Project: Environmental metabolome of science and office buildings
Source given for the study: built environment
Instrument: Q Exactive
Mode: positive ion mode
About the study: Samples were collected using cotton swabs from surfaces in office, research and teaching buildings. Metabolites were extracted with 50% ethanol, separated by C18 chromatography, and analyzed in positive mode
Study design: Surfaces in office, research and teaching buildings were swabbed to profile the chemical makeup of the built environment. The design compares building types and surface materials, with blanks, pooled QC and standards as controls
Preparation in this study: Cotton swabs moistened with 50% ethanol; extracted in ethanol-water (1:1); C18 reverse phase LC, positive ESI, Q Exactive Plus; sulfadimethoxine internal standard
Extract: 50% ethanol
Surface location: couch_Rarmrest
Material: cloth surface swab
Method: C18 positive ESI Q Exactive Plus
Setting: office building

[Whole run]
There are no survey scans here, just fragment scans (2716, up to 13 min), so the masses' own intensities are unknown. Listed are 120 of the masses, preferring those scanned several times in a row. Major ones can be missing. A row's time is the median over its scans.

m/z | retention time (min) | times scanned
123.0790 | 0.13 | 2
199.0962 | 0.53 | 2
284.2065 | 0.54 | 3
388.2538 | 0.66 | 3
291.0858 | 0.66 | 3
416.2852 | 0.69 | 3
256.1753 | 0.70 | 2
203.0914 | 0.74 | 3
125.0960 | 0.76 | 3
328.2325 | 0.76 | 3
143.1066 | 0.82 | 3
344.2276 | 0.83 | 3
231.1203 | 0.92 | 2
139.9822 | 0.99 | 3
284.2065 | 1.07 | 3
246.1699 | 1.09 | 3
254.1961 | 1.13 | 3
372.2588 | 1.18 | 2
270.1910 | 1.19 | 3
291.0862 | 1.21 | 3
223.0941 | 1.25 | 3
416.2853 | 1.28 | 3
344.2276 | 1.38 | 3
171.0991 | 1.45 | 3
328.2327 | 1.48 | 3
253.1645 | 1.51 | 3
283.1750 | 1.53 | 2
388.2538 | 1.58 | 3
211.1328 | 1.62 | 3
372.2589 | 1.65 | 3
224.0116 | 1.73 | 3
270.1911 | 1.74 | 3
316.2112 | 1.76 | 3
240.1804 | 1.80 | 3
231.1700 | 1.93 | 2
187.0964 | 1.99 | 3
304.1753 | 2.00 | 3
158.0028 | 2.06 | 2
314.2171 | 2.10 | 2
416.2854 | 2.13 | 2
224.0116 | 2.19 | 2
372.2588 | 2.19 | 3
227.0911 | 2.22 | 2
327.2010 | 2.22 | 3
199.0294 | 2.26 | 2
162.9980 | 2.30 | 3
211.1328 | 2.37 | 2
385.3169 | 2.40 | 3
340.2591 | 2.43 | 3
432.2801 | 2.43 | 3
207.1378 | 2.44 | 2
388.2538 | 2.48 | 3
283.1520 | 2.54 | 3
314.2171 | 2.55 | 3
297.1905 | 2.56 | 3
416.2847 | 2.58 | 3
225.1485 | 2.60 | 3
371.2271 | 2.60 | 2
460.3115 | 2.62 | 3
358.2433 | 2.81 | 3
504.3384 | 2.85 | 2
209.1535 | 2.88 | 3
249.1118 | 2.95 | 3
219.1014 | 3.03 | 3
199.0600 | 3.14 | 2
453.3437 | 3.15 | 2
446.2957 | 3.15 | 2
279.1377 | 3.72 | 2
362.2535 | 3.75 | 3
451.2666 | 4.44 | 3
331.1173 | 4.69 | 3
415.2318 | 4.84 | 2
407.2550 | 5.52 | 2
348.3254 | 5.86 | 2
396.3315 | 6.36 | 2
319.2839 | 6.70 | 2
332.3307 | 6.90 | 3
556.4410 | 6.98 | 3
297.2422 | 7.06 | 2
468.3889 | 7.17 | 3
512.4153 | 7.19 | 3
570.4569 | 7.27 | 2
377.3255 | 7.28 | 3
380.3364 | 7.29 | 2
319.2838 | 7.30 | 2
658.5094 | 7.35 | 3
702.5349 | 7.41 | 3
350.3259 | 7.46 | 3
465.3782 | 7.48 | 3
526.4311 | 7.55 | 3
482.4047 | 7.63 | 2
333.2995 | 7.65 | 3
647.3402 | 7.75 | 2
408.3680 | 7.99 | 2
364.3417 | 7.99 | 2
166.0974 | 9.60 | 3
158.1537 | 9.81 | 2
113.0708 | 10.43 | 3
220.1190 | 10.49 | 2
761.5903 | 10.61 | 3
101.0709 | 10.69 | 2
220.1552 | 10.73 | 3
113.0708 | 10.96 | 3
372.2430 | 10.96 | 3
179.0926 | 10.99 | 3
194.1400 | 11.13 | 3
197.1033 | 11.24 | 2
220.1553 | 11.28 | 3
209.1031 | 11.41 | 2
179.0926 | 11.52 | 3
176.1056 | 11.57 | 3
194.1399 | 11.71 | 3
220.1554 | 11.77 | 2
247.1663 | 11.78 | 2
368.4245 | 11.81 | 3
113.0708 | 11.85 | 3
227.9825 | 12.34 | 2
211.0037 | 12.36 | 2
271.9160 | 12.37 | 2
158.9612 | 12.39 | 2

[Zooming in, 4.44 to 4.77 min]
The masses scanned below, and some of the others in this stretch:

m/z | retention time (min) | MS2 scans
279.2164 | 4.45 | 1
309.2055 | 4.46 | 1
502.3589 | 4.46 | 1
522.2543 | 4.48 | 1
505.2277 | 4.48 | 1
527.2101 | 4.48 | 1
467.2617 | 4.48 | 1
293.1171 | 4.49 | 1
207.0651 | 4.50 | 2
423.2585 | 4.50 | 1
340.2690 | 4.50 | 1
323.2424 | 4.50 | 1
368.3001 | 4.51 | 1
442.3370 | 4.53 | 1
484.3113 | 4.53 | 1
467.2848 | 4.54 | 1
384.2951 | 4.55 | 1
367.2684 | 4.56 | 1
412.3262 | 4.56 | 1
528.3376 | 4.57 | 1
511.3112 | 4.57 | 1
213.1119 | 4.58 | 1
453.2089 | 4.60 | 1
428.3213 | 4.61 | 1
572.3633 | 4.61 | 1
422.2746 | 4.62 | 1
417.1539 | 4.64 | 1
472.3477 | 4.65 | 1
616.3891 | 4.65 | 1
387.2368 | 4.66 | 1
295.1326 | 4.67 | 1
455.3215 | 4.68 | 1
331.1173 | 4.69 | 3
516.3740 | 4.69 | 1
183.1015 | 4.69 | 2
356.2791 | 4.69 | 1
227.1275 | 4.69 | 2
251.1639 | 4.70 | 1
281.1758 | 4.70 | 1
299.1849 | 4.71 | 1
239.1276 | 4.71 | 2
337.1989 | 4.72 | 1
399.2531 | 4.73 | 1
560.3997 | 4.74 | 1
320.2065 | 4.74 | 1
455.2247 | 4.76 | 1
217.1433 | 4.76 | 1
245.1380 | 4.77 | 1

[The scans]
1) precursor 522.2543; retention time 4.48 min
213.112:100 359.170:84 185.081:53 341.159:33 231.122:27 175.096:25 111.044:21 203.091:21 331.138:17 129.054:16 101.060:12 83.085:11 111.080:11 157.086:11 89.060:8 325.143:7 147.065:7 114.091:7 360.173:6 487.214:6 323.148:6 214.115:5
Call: Composition C23H40NO12+; not identified further. Confidence 0.98.
Annotated peaks: 359.170 C17H27O8+; 341.159 C17H25O7+; 331.138 C15H23O8+; 231.122 C11H19O5+; 213.112 C11H17O4+; 203.091 C9H15O5+; 185.081 C9H13O4+; 175.096 C8H15O4+; 157.086 C8H13O3+; 147.065 C6H11O4+; 129.054 C6H9O3+; 111.080 C7H11O+; 111.044 C6H7O2+; 101.060 C5H9O2+; 89.060 C4H9O2+; 83.085 C6H11+

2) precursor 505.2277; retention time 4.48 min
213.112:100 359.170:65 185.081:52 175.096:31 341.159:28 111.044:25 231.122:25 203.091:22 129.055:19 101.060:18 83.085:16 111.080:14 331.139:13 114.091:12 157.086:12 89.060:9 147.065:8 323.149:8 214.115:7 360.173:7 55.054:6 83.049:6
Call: Tentative composition C23H37O12+.
Annotated peaks: 359.170 C17H27O8+; 341.159 C17H25O7+; 331.139 C15H23O8+; 323.149 C17H23O6+; 231.122 C11H19O5+; 213.112 C11H17O4+; 203.091 C9H15O5+; 185.081 C9H13O4+; 175.096 C8H15O4+; 157.086 C8H13O3+; 147.065 C6H11O4+; 129.055 C6H9O3+; 111.080 C7H11O+; 111.044 C6H7O2+; 101.060 C5H9O2+; 89.060 C4H9O2+; 83.085 C6H11+; 83.049 C5H7O+; 55.054 C4H7+

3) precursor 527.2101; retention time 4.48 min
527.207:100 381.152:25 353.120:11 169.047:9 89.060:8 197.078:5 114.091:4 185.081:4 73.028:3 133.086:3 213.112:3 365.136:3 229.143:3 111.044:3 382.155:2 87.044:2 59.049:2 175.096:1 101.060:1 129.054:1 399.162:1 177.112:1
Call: Tentative composition C23H36NaO12+.
Annotated peaks: 527.207 precursor; 399.162 C17H28NaO9+; 381.152 C17H26NaO8+; 353.120 C15H22NaO8+; 229.143 C12H21O4+; 213.112 C11H17O4+; 197.078 C8H14NaO4+; 185.081 C9H13O4+; 177.112 C8H17O4+; 175.096 C8H15O4+; 169.047 C6H10NaO4+; 133.086 C6H13O3+; 129.054 C6H9O3+; 111.044 C6H7O2+; 101.060 C5H9O2+; 89.060 C4H9O2+; 87.044 C4H7O2+; 73.028 C3H5O2+; 59.049 C3H7O+

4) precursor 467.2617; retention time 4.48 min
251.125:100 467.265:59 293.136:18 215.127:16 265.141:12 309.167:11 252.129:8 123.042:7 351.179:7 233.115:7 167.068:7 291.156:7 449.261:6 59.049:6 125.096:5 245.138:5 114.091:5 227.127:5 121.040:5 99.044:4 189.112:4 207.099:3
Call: Small ions: 125.096 C8H13O+, 114.091 C6H12NO+, 59.049 C3H7O+. Formula candidates: C23H40NaO8+ 0.13. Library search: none.

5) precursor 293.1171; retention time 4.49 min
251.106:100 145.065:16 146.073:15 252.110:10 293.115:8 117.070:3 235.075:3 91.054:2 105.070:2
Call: Composition C19H17O3+; not identified further. Confidence 1.00.
Annotated peaks: 293.115 precursor; 251.106 C17H15O2+ (loss of C2H2O); 146.073 C10H10O+•; 145.065 C10H9O+

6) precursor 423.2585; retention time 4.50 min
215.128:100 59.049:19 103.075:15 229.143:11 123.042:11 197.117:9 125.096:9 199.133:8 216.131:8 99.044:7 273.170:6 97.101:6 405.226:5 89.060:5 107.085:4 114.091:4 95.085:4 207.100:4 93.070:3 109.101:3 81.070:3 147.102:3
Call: Tentative composition C20H39O9+. Another ion of the same compound would help confirm this. Confidence 0.59.
Annotated peaks: 273.170 C14H25O5+; 229.143 C12H21O4+; 215.128 C11H19O4+; 199.133 C11H19O3+; 197.117 C11H17O3+; 125.096 C8H13O+; 107.085 C8H11+; 103.075 C5H11O2+; 99.044 C5H7O2+; 97.101 C7H13+; 89.060 C4H9O2+; 59.049 C3H7O+

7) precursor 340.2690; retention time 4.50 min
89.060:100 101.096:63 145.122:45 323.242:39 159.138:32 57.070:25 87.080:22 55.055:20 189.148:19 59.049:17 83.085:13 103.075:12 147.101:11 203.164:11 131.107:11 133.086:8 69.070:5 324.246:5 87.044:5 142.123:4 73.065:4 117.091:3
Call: Likely formula C16H34O6 ([M+NH4]+, ion C16H38NO6+). Confidence 0.98. Likely class: Organooxygen compounds.
Annotated peaks: 323.242 C16H35O6+ (loss of NH3); 159.138 C9H19O2+; 147.101 C7H15O3+; 145.122 C8H17O2+; 133.086 C6H13O3+; 131.107 C7H15O2+; 103.075 C5H11O2+; 101.096 C6H13O+; 89.060 C4H9O2+; 87.080 C5H11O+; 87.044 C4H7O2+; 83.085 C6H11+; 69.070 C5H9+; 59.049 C3H7O+; 57.070 C4H9+; 55.055 C4H7+

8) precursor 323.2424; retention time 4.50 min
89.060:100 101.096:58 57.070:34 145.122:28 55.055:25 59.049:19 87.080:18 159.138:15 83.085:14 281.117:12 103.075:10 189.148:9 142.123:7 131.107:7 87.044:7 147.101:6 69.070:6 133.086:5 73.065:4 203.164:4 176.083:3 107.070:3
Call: Elutes with scan 7, and the two masses fit one molecule, C16H34O6, as [M+NH4]+ there and [M+H]+ here. So this ion is probably C16H35O6+.
Annotated peaks: 203.164 C11H23O3+; 189.148 C10H21O3+; 159.138 C9H19O2+; 147.101 C7H15O3+; 145.122 C8H17O2+; 133.086 C6H13O3+; 131.107 C7H15O2+; 103.075 C5H11O2+; 101.096 C6H13O+; 89.060 C4H9O2+; 87.080 C5H11O+; 87.044 C4H7O2+; 83.085 C6H11+; 73.065 C4H9O+; 69.070 C5H9+; 59.049 C3H7O+; 57.070 C4H9+; 55.055 C4H7+

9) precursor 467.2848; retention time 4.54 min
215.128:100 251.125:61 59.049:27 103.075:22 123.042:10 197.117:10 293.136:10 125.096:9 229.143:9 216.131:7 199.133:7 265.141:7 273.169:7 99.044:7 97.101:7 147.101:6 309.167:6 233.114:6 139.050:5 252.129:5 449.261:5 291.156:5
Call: Small ions: 147.101 C7H15O3+, 139.050 C6H7N2O2+, 125.096 C8H13O+, 103.075 C5H11O2+, 99.044 C5H7O2+, 97.101 C7H13+, 59.049 C3H7O+. No formula scored well. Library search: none.

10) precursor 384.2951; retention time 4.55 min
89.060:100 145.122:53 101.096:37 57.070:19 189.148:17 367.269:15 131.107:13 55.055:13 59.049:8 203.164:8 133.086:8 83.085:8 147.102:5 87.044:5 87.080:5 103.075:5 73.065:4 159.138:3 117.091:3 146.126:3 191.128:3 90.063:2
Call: Likely formula C18H38O7 ([M+NH4]+, ion C18H42NO7+). Confidence 0.96. Likely class: Organooxygen compounds.
Annotated peaks: 367.269 C18H39O7+ (loss of NH3); 203.164 C11H23O3+; 189.148 C10H21O3+; 147.102 C7H15O3+; 145.122 C8H17O2+; 133.086 C6H13O3+; 131.107 C7H15O2+; 103.075 C5H11O2+; 101.096 C6H13O+; 89.060 C4H9O2+; 87.080 C5H11O+; 87.044 C4H7O2+; 83.085 C6H11+; 59.049 C3H7O+; 57.070 C4H9+; 55.055 C4H7+

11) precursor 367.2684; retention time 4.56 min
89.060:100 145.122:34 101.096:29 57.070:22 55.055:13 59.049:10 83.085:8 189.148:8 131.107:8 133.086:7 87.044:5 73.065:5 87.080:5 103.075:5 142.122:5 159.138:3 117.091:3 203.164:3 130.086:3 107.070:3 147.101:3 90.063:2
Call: Appears at about the same time as scan 10, and the two masses fit one molecule, C18H38O7, as [M+NH4]+ there and [M+H]+ here. So this ion is probably C18H39O7+.
Annotated peaks: 189.148 C10H21O3+; 145.122 C8H17O2+; 133.086 C6H13O3+; 131.107 C7H15O2+; 103.075 C5H11O2+; 101.096 C6H13O+; 89.060 C4H9O2+; 87.080 C5H11O+; 87.044 C4H7O2+; 83.085 C6H11+; 73.065 C4H9O+; 59.049 C3H7O+; 57.070 C4H9+; 55.055 C4H7+

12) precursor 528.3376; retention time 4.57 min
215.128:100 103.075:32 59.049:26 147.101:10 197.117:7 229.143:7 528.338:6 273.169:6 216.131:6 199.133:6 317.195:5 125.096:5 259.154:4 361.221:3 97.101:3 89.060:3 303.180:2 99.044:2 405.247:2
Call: Composition C24H50NO11+; not identified further. Another ion of the same compound would help confirm this. Confidence 0.90.
Annotated peaks: 528.338 precursor; 273.169 C14H25O5+; 259.154 C13H23O5+; 229.143 C12H21O4+; 215.128 C11H19O4+; 199.133 C11H19O3+; 197.117 C11H17O3+; 147.101 C7H15O3+; 125.096 C8H13O+; 103.075 C5H11O2+; 59.049 C3H7O+

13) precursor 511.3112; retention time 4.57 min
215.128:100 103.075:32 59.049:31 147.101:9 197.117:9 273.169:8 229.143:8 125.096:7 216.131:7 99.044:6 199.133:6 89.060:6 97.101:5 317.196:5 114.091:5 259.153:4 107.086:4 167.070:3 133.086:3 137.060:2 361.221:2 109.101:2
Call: Likely formula C24H46O11 ([M+H]+, ion C24H47O11+). Confidence 0.97.
Annotated peaks: 317.196 C16H29O6+; 273.169 C14H25O5+; 259.153 C13H23O5+; 229.143 C12H21O4+; 215.128 C11H19O4+; 199.133 C11H19O3+; 197.117 C11H17O3+; 147.101 C7H15O3+; 125.096 C8H13O+; 103.075 C5H11O2+; 99.044 C5H7O2+; 97.101 C7H13+; 89.060 C4H9O2+; 59.049 C3H7O+
Chance of each structure for C24H46O11 [M+H]+: COCCOCCOCCOC(=O)CCCCCCCC(=O)OCCOCCOCCOCCO (in silico), p=0.12; not listed, p=0.88

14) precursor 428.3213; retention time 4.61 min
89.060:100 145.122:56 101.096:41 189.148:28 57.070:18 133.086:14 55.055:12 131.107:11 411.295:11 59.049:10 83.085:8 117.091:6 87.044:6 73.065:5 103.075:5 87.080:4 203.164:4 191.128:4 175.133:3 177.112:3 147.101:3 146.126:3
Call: Likely formula C20H42O8 ([M+NH4]+, ion C20H46NO8+). Confidence 0.95. Likely class: Organooxygen compounds.
Annotated peaks: 411.295 C20H43O8+ (loss of NH3); 189.148 C10H21O3+; 145.122 C8H17O2+; 133.086 C6H13O3+; 131.107 C7H15O2+; 117.091 C6H13O2+; 103.075 C5H11O2+; 101.096 C6H13O+; 89.060 C4H9O2+; 87.080 C5H11O+; 87.044 C4H7O2+; 83.085 C6H11+; 73.065 C4H9O+; 59.049 C3H7O+; 57.070 C4H9+; 55.055 C4H7+

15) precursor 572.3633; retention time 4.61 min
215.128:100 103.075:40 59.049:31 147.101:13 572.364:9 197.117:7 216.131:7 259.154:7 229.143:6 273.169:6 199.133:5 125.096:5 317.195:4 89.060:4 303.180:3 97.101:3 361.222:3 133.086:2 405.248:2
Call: Likely formula C26H50O12 ([M+NH4]+, ion C26H54NO12+). Confidence 0.99.
Annotated peaks: 572.364 precursor; 273.169 C14H25O5+; 259.154 C13H23O5+; 229.143 C12H21O4+; 215.128 C11H19O4+; 199.133 C11H19O3+; 197.117 C11H17O3+; 147.101 C7H15O3+; 125.096 C8H13O+; 103.075 C5H11O2+; 59.049 C3H7O+

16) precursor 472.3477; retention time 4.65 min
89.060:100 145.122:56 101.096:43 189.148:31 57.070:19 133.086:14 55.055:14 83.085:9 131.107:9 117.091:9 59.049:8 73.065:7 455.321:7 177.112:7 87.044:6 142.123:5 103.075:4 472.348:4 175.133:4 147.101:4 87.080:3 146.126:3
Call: Likely formula C22H46O9 ([M+NH4]+, ion C22H50NO9+). Confidence 0.95. Likely class: Organooxygen compounds.
Annotated peaks: 472.348 precursor; 455.321 C22H47O9+ (loss of NH3); 189.148 C10H21O3+; 177.112 C8H17O4+; 145.122 C8H17O2+; 133.086 C6H13O3+; 131.107 C7H15O2+; 117.091 C6H13O2+; 103.075 C5H11O2+; 101.096 C6H13O+; 89.060 C4H9O2+; 87.044 C4H7O2+; 83.085 C6H11+; 73.065 C4H9O+; 59.049 C3H7O+; 57.070 C4H9+; 55.055 C4H7+

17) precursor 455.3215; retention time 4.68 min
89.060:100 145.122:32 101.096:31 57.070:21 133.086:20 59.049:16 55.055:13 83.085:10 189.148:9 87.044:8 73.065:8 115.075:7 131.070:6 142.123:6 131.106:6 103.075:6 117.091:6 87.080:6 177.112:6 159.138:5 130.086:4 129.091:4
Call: Comes out with scan 16, and together they fit one molecule, C22H46O9, as [M+NH4]+ there and [M+H]+ here. So this ion is probably C22H47O9+.
Annotated peaks: 189.148 C10H21O3+; 177.112 C8H17O4+; 159.138 C9H19O2+; 145.122 C8H17O2+; 133.086 C6H13O3+; 131.106 C7H15O2+; 131.070 C6H11O3+; 117.091 C6H13O2+; 115.075 C6H11O2+; 103.075 C5H11O2+; 101.096 C6H13O+; 89.060 C4H9O2+; 87.080 C5H11O+; 87.044 C4H7O2+; 83.085 C6H11+; 73.065 C4H9O+; 59.049 C3H7O+; 57.070 C4H9+; 55.055 C4H7+

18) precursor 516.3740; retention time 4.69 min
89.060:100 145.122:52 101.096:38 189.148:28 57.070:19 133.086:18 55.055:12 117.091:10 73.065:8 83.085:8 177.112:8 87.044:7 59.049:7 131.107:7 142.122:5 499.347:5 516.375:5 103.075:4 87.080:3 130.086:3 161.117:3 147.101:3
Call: Likely formula C24H50O10 ([M+NH4]+, ion C24H54NO10+). Confidence 0.97. Likely class: Organooxygen compounds.
Annotated peaks: 516.375 precursor; 499.347 C24H51O10+ (loss of NH3); 189.148 C10H21O3+; 177.112 C8H17O4+; 145.122 C8H17O2+; 133.086 C6H13O3+; 131.107 C7H15O2+; 117.091 C6H13O2+; 103.075 C5H11O2+; 101.096 C6H13O+; 89.060 C4H9O2+; 87.044 C4H7O2+; 83.085 C6H11+; 73.065 C4H9O+; 59.049 C3H7O+; 57.070 C4H9+; 55.055 C4H7+
Chance of each structure for C24H50O10 [M+NH4]+: CCCCOCCOCCOCCOCCOCCOCCOCCOCCOCCOCC, p=0.22; not listed, p=0.78

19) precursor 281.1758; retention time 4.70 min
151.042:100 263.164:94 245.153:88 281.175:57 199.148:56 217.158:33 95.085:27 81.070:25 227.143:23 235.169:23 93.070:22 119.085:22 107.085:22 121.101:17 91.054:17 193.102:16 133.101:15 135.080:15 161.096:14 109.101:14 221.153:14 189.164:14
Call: Likely formula C16H24O4 ([M+H]+, ion C16H25O4+). Confidence 0.72.
Annotated peaks: 281.175 precursor; 263.164 C16H23O3+ (loss of H2O); 245.153 C16H21O2+ (loss of 2 H2O); 235.169 C15H23O2+ (loss of CH2O2); 227.143 C16H19O+ (loss of 3 H2O); 221.153 C14H21O2+ (loss of C2H4O2); 217.158 C15H21O+ (loss of CH2O2 + H2O); 199.148 C15H19+; 193.102 C15H13+; 189.164 C14H21+ (loss of C2H4O4); 161.096 C11H13O+; 135.080 C9H11O+; 133.101 C10H13+; 121.101 C9H13+; 119.085 C9H11+; 109.101 C8H13+; 107.085 C8H11+; 95.085 C7H11+; 93.070 C7H9+; 91.054 C7H7+; 81.070 C6H9+
Chance of each structure for C16H24O4 [M+H]+: CC1CCCC=CC2CC(O)CC2C(O)C=CC(=O)O1, p=0.27; not listed, p=0.73

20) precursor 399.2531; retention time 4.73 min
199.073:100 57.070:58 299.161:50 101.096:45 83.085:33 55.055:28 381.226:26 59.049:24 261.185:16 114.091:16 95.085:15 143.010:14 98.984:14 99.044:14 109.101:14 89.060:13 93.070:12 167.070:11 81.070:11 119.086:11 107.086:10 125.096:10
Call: Small ions: 125.096 C8H13O+, 119.086 C9H11+, 114.091 C6H12NO+, 109.101 C8H13+, 107.086 C8H11+, 101.096 C6H13O+, 99.044 C5H7O2+, 95.085 C7H11+, 93.070 C7H9+, 89.060 C4H9O2+, 83.085 C6H11+, 81.070 C6H9+, 59.049 C3H7O+, 57.070 C4H9+, 55.055 C4H7+. No formula scored well. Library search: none.

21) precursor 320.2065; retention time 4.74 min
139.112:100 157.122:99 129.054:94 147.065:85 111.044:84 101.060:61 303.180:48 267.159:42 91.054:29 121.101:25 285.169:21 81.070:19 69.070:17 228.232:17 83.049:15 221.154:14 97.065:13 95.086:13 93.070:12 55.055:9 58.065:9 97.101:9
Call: Composition C15H30NO6+; not identified further. Confidence 1.00.
Annotated peaks: 303.180 C15H27O6+ (loss of NH3); 285.169 C15H25O5+ (loss of H2O + NH3); 267.159 C15H23O4+ (loss of 2 H2O + NH3); 221.154 C14H21O2+; 157.122 C9H17O2+; 147.065 C6H11O4+; 139.112 C9H15O+; 129.054 C6H9O3+; 121.101 C9H13+; 111.044 C6H7O2+; 101.060 C5H9O2+; 97.101 C7H13+; 97.065 C6H9O+; 95.086 C7H11+; 93.070 C7H9+; 91.054 C7H7+; 83.049 C5H7O+; 81.070 C6H9+; 69.070 C5H9+; 55.055 C4H7+

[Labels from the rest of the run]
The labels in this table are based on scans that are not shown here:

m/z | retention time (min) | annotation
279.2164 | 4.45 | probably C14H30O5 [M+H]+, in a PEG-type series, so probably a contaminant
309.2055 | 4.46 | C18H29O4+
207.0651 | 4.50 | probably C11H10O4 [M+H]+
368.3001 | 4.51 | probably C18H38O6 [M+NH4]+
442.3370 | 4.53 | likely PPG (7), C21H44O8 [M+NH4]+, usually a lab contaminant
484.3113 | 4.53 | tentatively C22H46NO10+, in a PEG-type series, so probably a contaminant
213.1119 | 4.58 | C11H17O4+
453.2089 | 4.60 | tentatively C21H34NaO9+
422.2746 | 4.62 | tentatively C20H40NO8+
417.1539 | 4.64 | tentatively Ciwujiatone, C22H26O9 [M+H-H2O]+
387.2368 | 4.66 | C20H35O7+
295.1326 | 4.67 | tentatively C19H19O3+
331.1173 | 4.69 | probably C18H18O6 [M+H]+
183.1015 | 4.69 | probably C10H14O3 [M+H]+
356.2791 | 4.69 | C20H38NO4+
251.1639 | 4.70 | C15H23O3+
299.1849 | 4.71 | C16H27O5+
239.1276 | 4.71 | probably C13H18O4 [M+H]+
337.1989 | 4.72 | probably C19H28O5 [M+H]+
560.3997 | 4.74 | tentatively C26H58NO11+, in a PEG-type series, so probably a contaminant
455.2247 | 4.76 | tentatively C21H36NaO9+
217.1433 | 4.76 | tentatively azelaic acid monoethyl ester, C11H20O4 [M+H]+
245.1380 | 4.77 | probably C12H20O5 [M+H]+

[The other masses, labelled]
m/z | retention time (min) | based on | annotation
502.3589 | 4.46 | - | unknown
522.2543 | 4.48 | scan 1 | C23H40NO12+
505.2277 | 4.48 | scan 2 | tentatively C23H37O12+
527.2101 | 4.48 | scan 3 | tentatively C23H36NaO12+
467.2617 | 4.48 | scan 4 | unknown
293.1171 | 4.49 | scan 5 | C19H17O3+
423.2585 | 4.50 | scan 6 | tentatively C20H39O9+
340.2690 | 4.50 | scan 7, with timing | probably [M+NH4]+ of the molecule that gives 323.2424 (C16H34O6), in a PEG-type series, so probably a contaminant
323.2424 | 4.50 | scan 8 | probably C16H34O6 [M+H]+, in a PEG-type series, so probably a contaminant
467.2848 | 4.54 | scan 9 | unknown
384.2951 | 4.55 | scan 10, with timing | probably [M+NH4]+ of the molecule that gives 367.2684 (C18H38O7), in a PEG-type series, so probably a contaminant
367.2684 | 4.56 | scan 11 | probably C18H38O7 [M+H]+, in a PEG-type series, so probably a contaminant
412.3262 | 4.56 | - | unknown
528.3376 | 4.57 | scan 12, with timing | probably [M+NH4]+ of the molecule that gives 511.3112 (C24H46O11)
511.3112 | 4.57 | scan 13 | probably C24H46O11 [M+H]+
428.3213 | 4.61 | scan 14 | probably C20H42O8 [M+NH4]+, in a PEG-type series, so probably a contaminant
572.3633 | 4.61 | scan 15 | probably C26H50O12 [M+NH4]+, in a PEG-type series, so probably a contaminant
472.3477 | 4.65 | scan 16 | probably C22H46O9 [M+NH4]+, in a PEG-type series, so probably a contaminant
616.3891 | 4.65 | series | likely an ethoxylated polymer, one of a series with steps of C2H4O
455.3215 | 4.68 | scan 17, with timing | probably [M+H]+ of the molecule that gives 472.3477 (C22H46O9), in a PEG-type series, so probably a contaminant
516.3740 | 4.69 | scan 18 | probably C24H50O10 [M+NH4]+, in a PEG-type series, so probably a contaminant
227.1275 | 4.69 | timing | probably [M+H-H2O]+ of the molecule that gives 245.1380 (C12H20O5)
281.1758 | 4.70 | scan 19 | probably C16H24O4 [M+H]+
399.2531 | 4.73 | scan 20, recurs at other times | unknown (perhaps background, or a peak's tail)
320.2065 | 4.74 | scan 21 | C15H30NO6+

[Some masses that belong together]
- At 4.50 min, 2 masses probably come from one molecule, C16H34O6, in a PEG-type series, so probably a contaminant: 323.2424 [M+H]+ and 340.2690 [M+NH4]+.
- At 4.56 min, 2 masses probably come from one molecule, C18H38O7, in a PEG-type series, so probably a contaminant: 367.2684 [M+H]+ and 384.2951 [M+NH4]+.
- At 4.57 min, 2 masses probably come from one molecule, C24H46O11: 511.3112 [M+H]+ and 528.3376 [M+NH4]+.
- At 4.65 min, 2 masses probably come from one molecule, C22H46O9, in a PEG-type series, so probably a contaminant: 472.3477 [M+NH4]+ and 455.3215 [M+H]+.
- At 4.77 min, 2 masses probably come from one molecule, C12H20O5: 245.1380 [M+H]+ and 227.1275 [M+H-H2O]+.